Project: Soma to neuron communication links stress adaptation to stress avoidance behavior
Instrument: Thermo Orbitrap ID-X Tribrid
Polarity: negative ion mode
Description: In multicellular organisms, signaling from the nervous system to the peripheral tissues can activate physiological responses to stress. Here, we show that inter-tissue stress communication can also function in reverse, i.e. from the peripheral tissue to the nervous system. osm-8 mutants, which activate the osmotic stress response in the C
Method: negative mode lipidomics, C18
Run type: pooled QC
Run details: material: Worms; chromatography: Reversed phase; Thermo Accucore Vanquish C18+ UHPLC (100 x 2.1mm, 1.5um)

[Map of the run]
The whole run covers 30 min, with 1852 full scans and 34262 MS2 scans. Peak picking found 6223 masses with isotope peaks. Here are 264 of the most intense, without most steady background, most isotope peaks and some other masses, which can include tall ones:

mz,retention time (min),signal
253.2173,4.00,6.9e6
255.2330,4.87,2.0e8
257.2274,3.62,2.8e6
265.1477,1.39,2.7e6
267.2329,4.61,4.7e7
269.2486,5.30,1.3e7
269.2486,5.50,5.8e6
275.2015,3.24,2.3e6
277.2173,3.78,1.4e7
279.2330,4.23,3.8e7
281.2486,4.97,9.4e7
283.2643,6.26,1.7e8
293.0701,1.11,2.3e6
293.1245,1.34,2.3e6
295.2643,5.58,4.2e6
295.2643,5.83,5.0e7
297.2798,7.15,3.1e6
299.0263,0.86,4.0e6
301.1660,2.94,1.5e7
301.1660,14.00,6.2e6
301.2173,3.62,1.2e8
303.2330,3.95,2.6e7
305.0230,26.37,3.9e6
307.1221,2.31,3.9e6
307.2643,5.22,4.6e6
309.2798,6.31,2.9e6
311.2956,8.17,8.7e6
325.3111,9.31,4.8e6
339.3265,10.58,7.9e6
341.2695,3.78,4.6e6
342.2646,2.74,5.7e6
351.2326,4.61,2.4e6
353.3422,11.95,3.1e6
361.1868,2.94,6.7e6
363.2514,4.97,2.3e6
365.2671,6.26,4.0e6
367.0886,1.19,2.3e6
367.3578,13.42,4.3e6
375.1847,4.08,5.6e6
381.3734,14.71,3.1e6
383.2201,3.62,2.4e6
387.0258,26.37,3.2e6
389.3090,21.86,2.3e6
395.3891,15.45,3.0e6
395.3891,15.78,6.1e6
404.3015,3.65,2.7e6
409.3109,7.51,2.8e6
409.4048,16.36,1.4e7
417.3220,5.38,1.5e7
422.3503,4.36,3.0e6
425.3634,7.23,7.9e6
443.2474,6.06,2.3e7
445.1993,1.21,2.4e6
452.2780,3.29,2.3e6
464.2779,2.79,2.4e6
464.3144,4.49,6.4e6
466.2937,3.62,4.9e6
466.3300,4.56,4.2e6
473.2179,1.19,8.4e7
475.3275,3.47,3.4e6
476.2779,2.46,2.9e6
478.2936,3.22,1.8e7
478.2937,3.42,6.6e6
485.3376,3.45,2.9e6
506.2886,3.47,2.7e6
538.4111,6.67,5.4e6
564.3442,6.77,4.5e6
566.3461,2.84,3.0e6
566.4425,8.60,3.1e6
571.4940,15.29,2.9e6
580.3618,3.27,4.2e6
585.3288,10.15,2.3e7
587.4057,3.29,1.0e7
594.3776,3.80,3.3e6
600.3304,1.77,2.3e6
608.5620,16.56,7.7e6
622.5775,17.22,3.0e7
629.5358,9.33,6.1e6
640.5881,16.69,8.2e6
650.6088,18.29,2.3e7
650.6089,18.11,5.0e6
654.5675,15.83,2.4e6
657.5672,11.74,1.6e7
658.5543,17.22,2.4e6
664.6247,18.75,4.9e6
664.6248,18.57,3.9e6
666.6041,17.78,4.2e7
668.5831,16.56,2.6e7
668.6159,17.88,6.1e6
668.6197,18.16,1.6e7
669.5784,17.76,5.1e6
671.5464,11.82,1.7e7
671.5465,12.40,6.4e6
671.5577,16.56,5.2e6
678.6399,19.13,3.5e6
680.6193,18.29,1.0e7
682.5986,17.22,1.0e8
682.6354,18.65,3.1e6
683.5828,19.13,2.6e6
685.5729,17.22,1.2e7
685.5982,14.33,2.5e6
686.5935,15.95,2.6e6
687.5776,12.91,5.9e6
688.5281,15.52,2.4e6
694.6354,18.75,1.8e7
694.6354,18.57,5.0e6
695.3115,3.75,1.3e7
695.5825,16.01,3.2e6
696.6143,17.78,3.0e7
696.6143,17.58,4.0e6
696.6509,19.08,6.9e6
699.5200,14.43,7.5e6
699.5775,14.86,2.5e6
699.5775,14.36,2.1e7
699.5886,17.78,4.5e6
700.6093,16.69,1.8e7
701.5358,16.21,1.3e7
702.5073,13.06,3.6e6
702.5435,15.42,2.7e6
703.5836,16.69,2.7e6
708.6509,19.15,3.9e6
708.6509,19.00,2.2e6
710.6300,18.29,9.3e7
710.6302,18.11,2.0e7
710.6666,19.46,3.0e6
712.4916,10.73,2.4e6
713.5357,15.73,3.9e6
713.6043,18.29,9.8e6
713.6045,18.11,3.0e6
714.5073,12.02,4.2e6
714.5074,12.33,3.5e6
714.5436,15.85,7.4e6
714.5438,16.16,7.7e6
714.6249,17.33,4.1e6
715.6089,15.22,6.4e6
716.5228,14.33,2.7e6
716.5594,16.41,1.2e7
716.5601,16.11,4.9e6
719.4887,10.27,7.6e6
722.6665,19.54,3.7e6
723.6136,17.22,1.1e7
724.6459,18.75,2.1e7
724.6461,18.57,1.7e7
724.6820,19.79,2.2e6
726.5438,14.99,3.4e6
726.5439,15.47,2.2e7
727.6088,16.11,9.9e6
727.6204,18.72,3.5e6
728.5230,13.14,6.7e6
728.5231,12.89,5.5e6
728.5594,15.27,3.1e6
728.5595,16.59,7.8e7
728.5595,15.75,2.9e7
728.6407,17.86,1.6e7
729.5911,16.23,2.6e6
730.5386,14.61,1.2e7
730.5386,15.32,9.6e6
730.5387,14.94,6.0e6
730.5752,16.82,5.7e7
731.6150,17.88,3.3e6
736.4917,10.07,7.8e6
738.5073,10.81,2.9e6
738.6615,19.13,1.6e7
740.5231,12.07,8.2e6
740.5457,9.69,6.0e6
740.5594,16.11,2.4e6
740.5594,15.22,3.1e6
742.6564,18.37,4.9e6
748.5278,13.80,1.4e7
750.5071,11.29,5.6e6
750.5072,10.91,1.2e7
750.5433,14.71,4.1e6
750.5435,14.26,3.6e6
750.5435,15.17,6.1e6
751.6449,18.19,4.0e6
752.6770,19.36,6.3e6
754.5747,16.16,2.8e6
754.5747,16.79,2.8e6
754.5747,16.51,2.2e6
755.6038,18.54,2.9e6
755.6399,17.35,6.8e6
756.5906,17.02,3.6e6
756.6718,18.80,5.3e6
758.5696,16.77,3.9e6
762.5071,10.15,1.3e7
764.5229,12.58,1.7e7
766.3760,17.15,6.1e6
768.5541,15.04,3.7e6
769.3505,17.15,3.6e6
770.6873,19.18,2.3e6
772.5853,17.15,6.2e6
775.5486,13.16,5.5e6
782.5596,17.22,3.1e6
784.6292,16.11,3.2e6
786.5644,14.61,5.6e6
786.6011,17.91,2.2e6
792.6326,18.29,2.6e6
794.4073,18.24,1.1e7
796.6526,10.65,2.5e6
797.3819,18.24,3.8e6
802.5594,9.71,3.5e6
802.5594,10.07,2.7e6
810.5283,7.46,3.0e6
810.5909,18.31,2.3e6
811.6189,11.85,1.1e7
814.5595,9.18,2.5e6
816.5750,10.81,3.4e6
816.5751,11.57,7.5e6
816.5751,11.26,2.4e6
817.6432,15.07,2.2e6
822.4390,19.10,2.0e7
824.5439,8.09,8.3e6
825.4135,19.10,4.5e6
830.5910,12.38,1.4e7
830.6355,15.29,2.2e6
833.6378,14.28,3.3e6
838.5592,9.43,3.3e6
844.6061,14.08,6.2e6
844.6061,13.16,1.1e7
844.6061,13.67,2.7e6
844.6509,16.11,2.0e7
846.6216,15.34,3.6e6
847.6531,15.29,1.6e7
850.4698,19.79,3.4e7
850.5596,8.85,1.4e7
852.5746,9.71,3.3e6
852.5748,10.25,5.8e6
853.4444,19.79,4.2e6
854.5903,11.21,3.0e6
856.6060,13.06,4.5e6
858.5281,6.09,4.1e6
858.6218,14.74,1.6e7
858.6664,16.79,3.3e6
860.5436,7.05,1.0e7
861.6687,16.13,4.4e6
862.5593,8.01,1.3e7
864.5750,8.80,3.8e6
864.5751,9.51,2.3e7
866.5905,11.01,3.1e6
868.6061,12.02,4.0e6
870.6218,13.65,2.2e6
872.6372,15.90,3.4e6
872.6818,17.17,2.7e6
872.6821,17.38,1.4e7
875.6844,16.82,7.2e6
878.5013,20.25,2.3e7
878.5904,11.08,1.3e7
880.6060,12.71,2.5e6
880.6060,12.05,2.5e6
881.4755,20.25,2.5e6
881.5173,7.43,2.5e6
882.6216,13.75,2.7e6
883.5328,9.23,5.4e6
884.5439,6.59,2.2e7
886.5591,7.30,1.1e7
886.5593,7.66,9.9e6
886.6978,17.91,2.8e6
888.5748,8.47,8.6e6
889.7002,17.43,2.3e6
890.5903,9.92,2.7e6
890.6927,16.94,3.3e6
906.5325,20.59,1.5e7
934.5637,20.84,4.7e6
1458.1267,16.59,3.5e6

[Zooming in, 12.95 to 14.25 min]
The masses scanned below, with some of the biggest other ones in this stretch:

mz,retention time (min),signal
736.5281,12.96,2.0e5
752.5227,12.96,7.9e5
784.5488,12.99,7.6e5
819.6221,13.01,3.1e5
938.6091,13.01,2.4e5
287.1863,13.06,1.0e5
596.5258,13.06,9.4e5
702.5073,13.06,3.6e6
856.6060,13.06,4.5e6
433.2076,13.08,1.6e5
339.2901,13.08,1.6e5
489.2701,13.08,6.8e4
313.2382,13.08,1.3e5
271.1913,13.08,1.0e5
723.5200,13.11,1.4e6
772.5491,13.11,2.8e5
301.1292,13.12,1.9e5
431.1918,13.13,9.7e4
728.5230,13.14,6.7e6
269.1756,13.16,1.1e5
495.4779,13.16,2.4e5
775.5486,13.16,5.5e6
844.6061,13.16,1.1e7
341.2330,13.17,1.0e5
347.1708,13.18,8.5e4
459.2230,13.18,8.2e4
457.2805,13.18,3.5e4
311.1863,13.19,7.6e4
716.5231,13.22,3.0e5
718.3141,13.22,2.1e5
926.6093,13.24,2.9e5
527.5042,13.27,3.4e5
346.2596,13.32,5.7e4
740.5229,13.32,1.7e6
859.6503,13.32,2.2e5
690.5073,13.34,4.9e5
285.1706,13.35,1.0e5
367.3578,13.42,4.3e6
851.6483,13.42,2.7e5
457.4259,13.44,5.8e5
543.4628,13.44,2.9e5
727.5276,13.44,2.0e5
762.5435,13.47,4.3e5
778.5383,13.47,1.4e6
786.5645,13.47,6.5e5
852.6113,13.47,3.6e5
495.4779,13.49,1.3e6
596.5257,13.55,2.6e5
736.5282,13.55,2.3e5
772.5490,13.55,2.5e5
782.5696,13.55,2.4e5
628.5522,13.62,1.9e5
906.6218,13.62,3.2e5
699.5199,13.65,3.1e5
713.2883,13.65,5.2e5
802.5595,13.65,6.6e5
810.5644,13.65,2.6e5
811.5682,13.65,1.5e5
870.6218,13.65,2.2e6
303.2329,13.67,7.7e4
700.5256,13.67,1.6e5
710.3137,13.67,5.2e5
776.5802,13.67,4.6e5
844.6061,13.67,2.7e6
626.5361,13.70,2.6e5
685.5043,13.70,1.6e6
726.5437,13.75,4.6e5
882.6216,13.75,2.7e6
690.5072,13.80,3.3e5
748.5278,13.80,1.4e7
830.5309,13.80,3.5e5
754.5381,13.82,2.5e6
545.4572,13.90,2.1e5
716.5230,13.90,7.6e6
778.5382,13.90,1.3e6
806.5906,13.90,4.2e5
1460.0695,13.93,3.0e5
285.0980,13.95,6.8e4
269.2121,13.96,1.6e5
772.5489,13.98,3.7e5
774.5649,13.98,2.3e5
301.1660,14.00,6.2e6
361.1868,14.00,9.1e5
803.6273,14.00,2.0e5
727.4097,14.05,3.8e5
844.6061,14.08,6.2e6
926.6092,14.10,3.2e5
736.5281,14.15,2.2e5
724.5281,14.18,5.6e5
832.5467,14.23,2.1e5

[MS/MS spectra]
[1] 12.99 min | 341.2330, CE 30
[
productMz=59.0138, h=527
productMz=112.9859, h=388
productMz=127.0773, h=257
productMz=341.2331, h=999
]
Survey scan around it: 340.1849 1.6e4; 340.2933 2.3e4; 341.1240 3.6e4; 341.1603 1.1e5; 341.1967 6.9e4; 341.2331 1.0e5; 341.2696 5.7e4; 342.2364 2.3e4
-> The ion is C19H33O5-. A better scan would help confirm this. The spectrum may be mixed.
Annotated peaks: 341.2331 = precursor; 127.0773 = C7H11O2-; 59.0138 = C2H3O2-

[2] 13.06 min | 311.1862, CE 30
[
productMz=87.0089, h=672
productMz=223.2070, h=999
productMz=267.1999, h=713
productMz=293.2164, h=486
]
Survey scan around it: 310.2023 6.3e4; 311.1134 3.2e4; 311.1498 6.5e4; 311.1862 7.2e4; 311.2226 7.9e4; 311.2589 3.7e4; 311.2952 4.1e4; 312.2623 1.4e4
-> Ion C17H27O5-, likely [M-H]- of C17H28O5; structure open. The spectrum may be mixed.
Candidates for C17H28O5 [M-H]-, with the chance of each: COC(C)(C)CCCC(C)CC=C(C(=O)O)C(C)=CC(=O)O 48%; 5-oxo-2-(1-oxododecan-2-yl)oxolane-2-carboxylic acid, CCCCCCCCCCC(C=O)C1(C(=O)O)CCC(=O)O1 5%; something else 47%
Annotated peaks: 223.2070 = C15H27O- (C2O4 lost); 87.0089 = C3H3O3-

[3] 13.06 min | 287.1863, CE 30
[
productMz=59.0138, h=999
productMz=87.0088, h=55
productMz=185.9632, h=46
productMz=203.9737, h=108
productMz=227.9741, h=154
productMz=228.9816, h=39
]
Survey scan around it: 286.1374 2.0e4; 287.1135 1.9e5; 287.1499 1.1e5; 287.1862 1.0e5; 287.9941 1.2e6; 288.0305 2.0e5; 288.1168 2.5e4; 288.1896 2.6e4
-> Best ion formula, uncertain: C15H27O5-. Another ion of the same compound would help confirm this. The spectrum may be mixed.
Annotated peaks: 87.0088 = C3H3O3-; 59.0138 = C2H3O2-

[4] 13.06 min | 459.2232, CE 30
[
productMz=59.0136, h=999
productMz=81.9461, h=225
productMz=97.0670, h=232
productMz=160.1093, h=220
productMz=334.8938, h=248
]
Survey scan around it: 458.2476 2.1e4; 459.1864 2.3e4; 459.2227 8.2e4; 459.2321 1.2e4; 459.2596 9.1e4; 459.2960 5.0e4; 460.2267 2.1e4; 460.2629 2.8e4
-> Best ion formula, uncertain: C22H35O10-. The spectrum may be mixed.
Annotated peaks: 59.0136 = C2H3O2-

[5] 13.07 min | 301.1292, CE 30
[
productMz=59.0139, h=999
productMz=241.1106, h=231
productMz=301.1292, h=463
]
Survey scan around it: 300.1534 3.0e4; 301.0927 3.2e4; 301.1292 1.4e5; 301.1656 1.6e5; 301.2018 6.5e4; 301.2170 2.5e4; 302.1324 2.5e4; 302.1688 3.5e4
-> The ion is C14H21O7-. A better scan would help confirm this. The spectrum may be mixed.
Annotated peaks: 301.1292 = precursor; 59.0139 = C2H3O2-

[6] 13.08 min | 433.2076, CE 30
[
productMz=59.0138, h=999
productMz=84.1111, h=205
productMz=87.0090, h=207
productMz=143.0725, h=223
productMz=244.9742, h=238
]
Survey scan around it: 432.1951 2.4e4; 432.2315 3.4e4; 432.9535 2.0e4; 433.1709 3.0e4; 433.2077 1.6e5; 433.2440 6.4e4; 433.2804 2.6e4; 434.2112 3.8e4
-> The ion is C20H33O10-. A better scan would help confirm this. The spectrum may be mixed.
Annotated peaks: 87.0090 = C3H3O3-; 59.0138 = C2H3O2-

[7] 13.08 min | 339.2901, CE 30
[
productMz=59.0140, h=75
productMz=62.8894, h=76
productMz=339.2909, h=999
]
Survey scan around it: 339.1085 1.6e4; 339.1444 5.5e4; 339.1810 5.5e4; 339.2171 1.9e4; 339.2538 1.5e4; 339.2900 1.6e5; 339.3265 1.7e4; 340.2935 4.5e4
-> The ion is C21H39O3-. A better scan would help confirm this. The spectrum may be mixed.

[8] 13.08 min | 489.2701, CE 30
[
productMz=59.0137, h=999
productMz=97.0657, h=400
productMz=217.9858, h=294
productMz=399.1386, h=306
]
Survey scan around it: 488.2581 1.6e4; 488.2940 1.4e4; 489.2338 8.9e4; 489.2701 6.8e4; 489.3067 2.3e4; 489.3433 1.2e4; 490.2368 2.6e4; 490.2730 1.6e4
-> Best ion formula, uncertain: C24H41O10-. A better scan would help confirm this. The spectrum may be mixed.
Annotated peaks: 97.0657 = C6H9O-; 59.0137 = C2H3O2-

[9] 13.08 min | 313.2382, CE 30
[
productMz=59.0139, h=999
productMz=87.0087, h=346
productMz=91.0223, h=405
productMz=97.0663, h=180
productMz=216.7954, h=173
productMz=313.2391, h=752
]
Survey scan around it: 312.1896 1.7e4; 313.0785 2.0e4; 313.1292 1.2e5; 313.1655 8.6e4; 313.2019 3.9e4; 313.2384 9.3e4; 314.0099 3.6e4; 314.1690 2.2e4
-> Best ion formula, uncertain: C18H33O4-. The spectrum may be mixed.
Annotated peaks: 313.2391 = precursor; 97.0663 = C6H9O-; 87.0087 = C3H3O3-; 59.0139 = C2H3O2-

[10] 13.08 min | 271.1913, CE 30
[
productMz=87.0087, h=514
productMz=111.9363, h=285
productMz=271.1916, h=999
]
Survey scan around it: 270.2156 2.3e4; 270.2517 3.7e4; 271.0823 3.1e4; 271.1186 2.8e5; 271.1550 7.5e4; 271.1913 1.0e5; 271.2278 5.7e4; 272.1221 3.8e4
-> The ion is C15H27O4-. A better scan would help confirm this. The spectrum may be mixed.
Annotated peaks: 271.1916 = precursor; 87.0087 = C3H3O3-

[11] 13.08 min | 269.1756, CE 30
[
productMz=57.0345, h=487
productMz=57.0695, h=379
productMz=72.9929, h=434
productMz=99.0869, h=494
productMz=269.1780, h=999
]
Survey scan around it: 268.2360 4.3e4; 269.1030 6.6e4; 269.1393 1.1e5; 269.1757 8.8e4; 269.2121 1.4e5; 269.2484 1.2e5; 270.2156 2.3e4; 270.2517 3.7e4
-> The ion is C15H25O4-. The spectrum may be mixed.
Annotated peaks: 269.1780 = precursor; 72.9929 = C2HO3-; 57.0345 = C3H5O-

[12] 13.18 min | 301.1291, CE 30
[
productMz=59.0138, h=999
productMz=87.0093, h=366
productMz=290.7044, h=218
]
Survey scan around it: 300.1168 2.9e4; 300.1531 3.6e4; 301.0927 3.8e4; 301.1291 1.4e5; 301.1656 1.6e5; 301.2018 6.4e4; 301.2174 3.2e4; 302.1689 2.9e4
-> The ion is C14H21O7-.
Annotated peaks: 87.0093 = C3H3O3-; 59.0138 = C2H3O2-

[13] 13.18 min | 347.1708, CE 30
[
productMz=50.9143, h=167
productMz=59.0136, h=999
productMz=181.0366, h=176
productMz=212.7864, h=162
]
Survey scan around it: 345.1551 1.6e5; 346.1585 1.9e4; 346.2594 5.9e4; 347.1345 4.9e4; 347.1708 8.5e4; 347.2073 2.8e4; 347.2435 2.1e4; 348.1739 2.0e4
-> The ion is C16H27O8-.
Annotated peaks: 59.0136 = C2H3O2-

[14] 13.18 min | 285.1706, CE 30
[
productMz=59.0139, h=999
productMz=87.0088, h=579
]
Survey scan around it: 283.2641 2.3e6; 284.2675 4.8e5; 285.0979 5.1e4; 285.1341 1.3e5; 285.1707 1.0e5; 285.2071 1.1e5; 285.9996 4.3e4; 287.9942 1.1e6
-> The ion is C15H25O5-.
Annotated peaks: 87.0088 = C3H3O3-; 59.0139 = C2H3O2-

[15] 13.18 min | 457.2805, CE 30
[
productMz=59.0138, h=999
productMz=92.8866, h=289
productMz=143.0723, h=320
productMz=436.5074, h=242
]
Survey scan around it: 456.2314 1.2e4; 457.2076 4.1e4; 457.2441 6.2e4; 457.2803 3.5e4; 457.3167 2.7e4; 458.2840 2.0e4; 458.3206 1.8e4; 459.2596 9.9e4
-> The ion is C24H41O8-. A better scan would help confirm this. The spectrum may be mixed.
Annotated peaks: 143.0723 = C7H11O3-; 59.0138 = C2H3O2-

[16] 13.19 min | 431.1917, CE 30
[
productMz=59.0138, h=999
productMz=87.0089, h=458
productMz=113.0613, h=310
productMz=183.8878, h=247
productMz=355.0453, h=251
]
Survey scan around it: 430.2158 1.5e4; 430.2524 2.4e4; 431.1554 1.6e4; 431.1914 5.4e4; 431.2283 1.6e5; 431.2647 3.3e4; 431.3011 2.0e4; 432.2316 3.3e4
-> The ion is C20H31O10-.
Annotated peaks: 113.0613 = C6H9O2-; 87.0089 = C3H3O3-; 59.0138 = C2H3O2-

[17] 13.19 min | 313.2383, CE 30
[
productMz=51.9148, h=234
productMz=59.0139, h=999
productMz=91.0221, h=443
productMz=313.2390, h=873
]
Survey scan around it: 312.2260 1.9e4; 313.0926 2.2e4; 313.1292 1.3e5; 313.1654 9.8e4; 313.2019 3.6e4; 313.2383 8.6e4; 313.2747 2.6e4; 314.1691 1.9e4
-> The ion is C18H33O4-.
Annotated peaks: 313.2390 = precursor; 59.0139 = C2H3O2-

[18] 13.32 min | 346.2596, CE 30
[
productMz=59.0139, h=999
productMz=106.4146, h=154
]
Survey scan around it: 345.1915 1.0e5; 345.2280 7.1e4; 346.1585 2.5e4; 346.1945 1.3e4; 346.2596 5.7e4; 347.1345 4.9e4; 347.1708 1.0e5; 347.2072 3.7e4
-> The ion is C18H36NO5-. A better scan would help confirm this.
Annotated peaks: 59.0139 = C2H3O2-

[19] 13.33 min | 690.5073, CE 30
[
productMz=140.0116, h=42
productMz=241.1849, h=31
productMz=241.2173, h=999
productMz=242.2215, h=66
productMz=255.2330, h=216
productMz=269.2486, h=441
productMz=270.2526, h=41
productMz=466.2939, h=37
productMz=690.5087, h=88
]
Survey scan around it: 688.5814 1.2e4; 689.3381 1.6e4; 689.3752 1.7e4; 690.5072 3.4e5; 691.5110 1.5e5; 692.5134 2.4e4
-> Level 3: PE 32:0 | C37H74NO8P | [M-H]-.
Annotated peaks: 690.5087 = precursor; 269.2486 = C17H33O2-; 255.2330 = C16H31O2-; 241.2173 = C15H29O2-; 140.0116 = C2H7NO4P-

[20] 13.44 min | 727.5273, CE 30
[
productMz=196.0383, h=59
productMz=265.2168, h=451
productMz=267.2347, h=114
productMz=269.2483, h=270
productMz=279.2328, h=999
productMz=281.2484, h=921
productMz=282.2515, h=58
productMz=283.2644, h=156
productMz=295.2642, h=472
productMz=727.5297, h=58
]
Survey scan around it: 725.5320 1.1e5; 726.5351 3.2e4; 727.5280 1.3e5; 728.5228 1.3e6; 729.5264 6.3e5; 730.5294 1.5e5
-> Ion C41H76O8P-, likely [M-H]- of C41H77O8P; structure open. Likely class: Glycerophospholipids.
Candidates for C41H77O8P [M-H]-, with the chance of each: CCCCCC=CCC=CCCCCCCCCCC(=O)OC(COC(=O)CCCCCCCCCCCCCCCC)COP(=O)(O)OC 10%; CCCCCCCCC=CCCCCCCCC(=O)OCC(COP(=O)(O)OC)OC(=O)CCCCCCCC=CCCCCCCCCC 8%; CCCCC=CCC=CCCCCCCCC(=O)OC(COC(=O)CCCCCCCCCCCCCCCCCC)COP(=O)(O)OCC 6%; CCCCC=CCC=CCCCCCCCC(=O)OC(COC(=O)CCCCCCCCCCCCCCCCCCC)COP(=O)(O)OC 4%; something else 72%
Annotated peaks: 727.5297 = precursor; 295.2642 = C19H35O2-; 283.2644 = C18H35O2-; 281.2484 = C18H33O2-; 279.2328 = C18H31O2-; 269.2483 = C17H33O2-; 265.2168 = C17H29O2-

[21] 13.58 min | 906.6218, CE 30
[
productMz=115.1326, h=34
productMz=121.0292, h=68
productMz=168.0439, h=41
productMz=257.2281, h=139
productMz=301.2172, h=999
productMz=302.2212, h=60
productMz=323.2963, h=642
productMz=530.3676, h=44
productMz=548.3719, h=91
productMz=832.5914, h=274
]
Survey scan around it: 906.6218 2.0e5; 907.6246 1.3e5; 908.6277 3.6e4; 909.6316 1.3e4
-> Ion C51H89NO10P-, likely [M+CH3COO]- of C49H86NO8P; structure open. Likely class: Glycerophospholipids.
Annotated peaks: 548.3719 = C28H55NO7P-; 323.2963 = C21H39O2-; 301.2172 = C20H29O2-; 257.2281 = C19H29-; 168.0439 = C4H11NO4P-; 121.0292 = C7H5O2-

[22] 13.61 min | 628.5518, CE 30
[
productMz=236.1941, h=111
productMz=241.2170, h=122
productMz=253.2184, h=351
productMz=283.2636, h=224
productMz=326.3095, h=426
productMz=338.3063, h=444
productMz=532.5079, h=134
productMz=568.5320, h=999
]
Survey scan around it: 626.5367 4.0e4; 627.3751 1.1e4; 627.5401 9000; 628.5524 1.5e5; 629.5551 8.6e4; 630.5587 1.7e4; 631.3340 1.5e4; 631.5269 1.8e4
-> Ion C37H74NO6-, likely [M+CH3COO]- of C35H71NO4; structure open. Likely class: Sphingolipids.
Annotated peaks: 568.5320 = C35H70NO4- (C2H4O2 lost); 338.3063 = C21H40NO2-; 283.2636 = C18H35O2-; 241.2170 = C15H29O2-

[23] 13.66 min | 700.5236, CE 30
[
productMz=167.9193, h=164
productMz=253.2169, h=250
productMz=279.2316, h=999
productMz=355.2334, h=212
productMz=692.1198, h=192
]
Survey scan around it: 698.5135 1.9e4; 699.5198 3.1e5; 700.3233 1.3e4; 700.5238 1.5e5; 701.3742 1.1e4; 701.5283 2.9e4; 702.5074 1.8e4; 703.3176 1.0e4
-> Best ion formula, uncertain: C43H71O7-. The selected precursor is its M+1 isotope peak.

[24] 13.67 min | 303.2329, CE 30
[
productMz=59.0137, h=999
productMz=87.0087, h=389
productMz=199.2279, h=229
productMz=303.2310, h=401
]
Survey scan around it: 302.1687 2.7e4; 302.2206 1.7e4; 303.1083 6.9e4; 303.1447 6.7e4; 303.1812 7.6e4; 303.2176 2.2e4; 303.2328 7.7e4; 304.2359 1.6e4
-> The ion is C20H31O2-. May be an in-source fragment.
Annotated peaks: 303.2310 = precursor; 59.0137 = C2H3O2-

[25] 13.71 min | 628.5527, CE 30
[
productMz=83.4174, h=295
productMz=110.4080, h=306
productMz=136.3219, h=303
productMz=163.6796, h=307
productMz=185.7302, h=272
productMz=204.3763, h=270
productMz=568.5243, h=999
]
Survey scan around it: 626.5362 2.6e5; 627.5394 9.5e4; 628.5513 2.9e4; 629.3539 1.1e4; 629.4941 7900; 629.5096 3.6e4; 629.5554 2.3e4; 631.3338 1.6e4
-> The ion is C37H74NO6-. A better scan would help confirm this. Some main peaks are unassigned, so the spectrum may be mixed.

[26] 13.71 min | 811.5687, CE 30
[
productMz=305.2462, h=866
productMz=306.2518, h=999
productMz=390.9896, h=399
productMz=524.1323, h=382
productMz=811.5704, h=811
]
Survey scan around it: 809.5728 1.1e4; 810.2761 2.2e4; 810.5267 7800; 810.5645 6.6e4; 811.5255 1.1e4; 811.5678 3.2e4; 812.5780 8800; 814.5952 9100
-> Best ion formula, uncertain: C45H81NO9P-. The selected precursor is its M+1 isotope peak.

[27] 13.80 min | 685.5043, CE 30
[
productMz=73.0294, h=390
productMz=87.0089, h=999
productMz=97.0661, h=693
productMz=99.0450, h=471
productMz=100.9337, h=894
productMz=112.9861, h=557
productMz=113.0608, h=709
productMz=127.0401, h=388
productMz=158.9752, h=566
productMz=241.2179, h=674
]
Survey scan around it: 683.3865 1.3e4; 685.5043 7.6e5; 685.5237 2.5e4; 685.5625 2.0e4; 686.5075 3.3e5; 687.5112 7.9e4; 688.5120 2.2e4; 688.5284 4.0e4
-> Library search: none. No confident formula.

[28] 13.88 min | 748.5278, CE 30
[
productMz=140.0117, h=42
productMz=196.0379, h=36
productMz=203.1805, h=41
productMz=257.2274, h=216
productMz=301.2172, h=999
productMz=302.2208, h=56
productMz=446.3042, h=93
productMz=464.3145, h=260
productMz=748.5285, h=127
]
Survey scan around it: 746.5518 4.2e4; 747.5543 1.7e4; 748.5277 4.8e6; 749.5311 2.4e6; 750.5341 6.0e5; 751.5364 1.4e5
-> The ion is C43H75NO7P-. Likely class: Glycerophospholipids.
Annotated peaks: 748.5285 = precursor; 464.3145 = C23H47NO6P-; 446.3042 = C23H45NO5P-; 301.2172 = C20H29O2-; 257.2274 = C19H29-; 203.1805 = C15H23-; 140.0117 = C2H7NO4P-

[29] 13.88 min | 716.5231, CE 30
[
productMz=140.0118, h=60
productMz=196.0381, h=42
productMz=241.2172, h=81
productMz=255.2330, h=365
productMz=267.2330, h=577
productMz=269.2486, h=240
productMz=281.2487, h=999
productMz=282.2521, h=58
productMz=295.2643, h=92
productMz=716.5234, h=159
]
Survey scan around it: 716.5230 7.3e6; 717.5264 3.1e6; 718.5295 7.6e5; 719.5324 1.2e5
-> Level 3: PE 34:1 | C39H76NO8P | [M-H]-.
Annotated peaks: 716.5234 = precursor; 295.2643 = C19H35O2-; 281.2487 = C18H33O2-; 269.2486 = C17H33O2-; 267.2330 = C17H31O2-; 255.2330 = C16H31O2-; 241.2172 = C15H29O2-; 196.0381 = C5H11NO5P-; 140.0118 = C2H7NO4P-

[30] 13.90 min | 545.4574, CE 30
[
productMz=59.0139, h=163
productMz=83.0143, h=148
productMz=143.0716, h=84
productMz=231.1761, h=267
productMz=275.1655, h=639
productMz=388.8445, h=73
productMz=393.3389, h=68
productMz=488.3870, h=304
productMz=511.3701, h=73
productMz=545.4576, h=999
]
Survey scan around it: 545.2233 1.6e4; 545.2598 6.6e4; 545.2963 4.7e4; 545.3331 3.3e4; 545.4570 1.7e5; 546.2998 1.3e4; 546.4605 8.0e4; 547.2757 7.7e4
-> The ion is C35H61O4-.
Annotated peaks: 545.4576 = precursor; 488.3870 = C31H52O4-•; 275.1655 = C17H23O3-; 231.1761 = C16H23O-; 143.0716 = C7H11O3-; 83.0143 = C4H3O2-; 59.0139 = C2H3O2-

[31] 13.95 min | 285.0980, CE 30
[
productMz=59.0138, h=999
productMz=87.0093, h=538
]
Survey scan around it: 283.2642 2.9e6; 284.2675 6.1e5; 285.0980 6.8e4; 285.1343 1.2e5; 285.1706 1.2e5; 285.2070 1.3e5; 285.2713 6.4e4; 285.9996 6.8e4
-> The ion is C13H17O7-.
Annotated peaks: 87.0093 = C3H3O3-; 59.0138 = C2H3O2-

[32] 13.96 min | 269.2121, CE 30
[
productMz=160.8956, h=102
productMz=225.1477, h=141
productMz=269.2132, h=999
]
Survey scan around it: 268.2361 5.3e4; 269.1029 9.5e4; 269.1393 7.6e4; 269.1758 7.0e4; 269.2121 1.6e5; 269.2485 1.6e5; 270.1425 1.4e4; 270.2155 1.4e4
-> Best ion formula, uncertain: C16H29O3-. Another ion of the same compound would help confirm this. The spectrum may be mixed.

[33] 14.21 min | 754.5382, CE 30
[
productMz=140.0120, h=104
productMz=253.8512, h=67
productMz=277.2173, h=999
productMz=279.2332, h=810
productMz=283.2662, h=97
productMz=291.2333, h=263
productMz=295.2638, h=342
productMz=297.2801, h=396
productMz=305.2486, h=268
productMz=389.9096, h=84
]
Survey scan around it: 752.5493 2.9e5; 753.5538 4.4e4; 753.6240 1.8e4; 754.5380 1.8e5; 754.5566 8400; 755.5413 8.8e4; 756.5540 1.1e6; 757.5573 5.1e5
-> Lipid: PE 37:3 (C42H78NO8P, [M-H]-).
Annotated peaks: 305.2486 = C20H33O2-; 297.2801 = C19H37O2-; 295.2638 = C19H35O2-; 291.2333 = C19H31O2-; 279.2332 = C18H31O2-; 277.2173 = C18H29O2-; 140.0120 = C2H7NO4P-

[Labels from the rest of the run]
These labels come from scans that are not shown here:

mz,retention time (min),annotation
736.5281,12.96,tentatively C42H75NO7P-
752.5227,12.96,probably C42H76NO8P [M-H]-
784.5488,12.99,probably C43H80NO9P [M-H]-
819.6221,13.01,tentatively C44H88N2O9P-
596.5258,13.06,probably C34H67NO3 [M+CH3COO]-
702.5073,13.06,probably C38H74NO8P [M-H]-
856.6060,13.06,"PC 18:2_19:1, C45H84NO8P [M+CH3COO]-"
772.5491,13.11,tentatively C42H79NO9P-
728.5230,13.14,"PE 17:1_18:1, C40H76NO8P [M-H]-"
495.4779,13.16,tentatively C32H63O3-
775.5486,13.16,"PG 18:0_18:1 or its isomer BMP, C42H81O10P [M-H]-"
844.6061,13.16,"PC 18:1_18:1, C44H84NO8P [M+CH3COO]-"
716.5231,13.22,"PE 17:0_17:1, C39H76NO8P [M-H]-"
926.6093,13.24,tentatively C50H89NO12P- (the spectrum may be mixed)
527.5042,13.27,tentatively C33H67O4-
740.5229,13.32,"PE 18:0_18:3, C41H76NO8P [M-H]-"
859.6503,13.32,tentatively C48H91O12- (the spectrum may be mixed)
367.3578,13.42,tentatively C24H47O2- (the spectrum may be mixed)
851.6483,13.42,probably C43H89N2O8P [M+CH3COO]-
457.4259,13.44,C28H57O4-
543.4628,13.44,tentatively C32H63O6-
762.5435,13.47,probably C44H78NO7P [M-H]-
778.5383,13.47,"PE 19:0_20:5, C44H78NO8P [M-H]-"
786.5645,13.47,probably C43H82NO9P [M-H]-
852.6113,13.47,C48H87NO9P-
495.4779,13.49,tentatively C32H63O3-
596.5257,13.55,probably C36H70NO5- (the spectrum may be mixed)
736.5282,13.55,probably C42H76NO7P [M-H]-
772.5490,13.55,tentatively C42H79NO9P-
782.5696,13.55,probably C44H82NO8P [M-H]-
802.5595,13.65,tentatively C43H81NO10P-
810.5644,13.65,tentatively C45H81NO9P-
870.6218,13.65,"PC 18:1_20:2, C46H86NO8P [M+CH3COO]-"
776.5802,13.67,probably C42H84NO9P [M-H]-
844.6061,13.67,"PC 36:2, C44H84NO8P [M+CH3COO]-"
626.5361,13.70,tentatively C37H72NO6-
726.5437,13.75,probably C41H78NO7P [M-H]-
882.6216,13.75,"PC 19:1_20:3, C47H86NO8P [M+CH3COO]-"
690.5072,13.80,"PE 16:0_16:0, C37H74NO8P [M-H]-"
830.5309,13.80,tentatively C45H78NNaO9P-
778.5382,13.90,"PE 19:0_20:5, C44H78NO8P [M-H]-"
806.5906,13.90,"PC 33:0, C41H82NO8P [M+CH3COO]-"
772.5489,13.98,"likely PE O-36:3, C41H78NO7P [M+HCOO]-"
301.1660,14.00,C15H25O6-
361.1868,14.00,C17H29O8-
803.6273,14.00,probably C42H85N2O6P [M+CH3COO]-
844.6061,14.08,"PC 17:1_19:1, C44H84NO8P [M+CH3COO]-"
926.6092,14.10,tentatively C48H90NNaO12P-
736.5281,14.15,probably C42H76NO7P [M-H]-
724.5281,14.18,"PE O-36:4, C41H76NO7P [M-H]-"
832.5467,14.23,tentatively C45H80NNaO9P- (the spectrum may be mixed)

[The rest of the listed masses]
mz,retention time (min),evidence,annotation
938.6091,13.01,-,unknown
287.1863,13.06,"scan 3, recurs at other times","tentatively C15H27O5- (the spectrum may be mixed) (perhaps background, or a peak's tail)"
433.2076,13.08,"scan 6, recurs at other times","probably C20H33O10- (the spectrum may be mixed) (perhaps background, or a peak's tail)"
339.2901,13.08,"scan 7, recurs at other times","probably C21H39O3- (the spectrum may be mixed) (perhaps background, or a peak's tail)"
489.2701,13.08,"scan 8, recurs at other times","tentatively C24H41O10- (the spectrum may be mixed) (perhaps background, or a peak's tail)"
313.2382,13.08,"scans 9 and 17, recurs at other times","tentatively C18H33O4- (the spectrum may be mixed) (perhaps background, or a peak's tail)"
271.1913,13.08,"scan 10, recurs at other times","probably C15H27O4- (the spectrum may be mixed) (perhaps background, or a peak's tail)"
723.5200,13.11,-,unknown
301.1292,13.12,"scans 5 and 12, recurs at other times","probably C14H21O7- (the spectrum may be mixed) (perhaps background, or a peak's tail)"
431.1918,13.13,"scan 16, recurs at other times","C20H31O10- (perhaps background, or a peak's tail)"
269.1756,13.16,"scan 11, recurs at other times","C15H25O4- (the spectrum may be mixed) (perhaps background, or a peak's tail)"
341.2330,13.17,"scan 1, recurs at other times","probably C19H33O5- (the spectrum may be mixed) (perhaps background, or a peak's tail)"
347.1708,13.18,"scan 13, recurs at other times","C16H27O8- (perhaps background, or a peak's tail)"
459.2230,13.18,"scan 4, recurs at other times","tentatively C22H35O10- (the spectrum may be mixed) (perhaps background, or a peak's tail)"
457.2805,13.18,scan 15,probably C24H41O8- (the spectrum may be mixed)
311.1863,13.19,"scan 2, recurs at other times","probably C17H28O5 [M-H]- (the spectrum may be mixed) (perhaps background, or a peak's tail)"
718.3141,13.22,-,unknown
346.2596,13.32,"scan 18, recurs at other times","probably C18H36NO5- (perhaps background, or a peak's tail)"
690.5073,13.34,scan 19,"PE 32:0, C37H74NO8P [M-H]-"
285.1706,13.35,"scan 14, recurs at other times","C15H25O5- (perhaps background, or a peak's tail)"
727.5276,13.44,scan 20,probably C41H77O8P [M-H]-
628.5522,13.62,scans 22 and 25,probably C35H71NO4 [M+CH3COO]-
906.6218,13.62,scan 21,probably C49H86NO8P [M+CH3COO]-
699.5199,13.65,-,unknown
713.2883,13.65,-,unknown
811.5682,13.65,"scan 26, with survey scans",probably an isotope peak of 810.5644
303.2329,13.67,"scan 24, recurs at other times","probably C20H31O2- (perhaps background, or a peak's tail)"
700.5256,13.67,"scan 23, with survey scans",probably an isotope peak of 699.5199
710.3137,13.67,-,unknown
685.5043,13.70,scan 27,unknown
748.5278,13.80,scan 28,C43H75NO7P-
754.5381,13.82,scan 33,"PE 37:3, C42H78NO8P [M-H]-"
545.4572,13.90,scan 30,C35H61O4-
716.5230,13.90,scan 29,"PE 34:1, C39H76NO8P [M-H]-"
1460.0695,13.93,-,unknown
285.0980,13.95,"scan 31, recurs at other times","C13H17O7- (perhaps background, or a peak's tail)"
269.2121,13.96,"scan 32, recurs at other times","tentatively C16H29O3- (the spectrum may be mixed) (perhaps background, or a peak's tail)"
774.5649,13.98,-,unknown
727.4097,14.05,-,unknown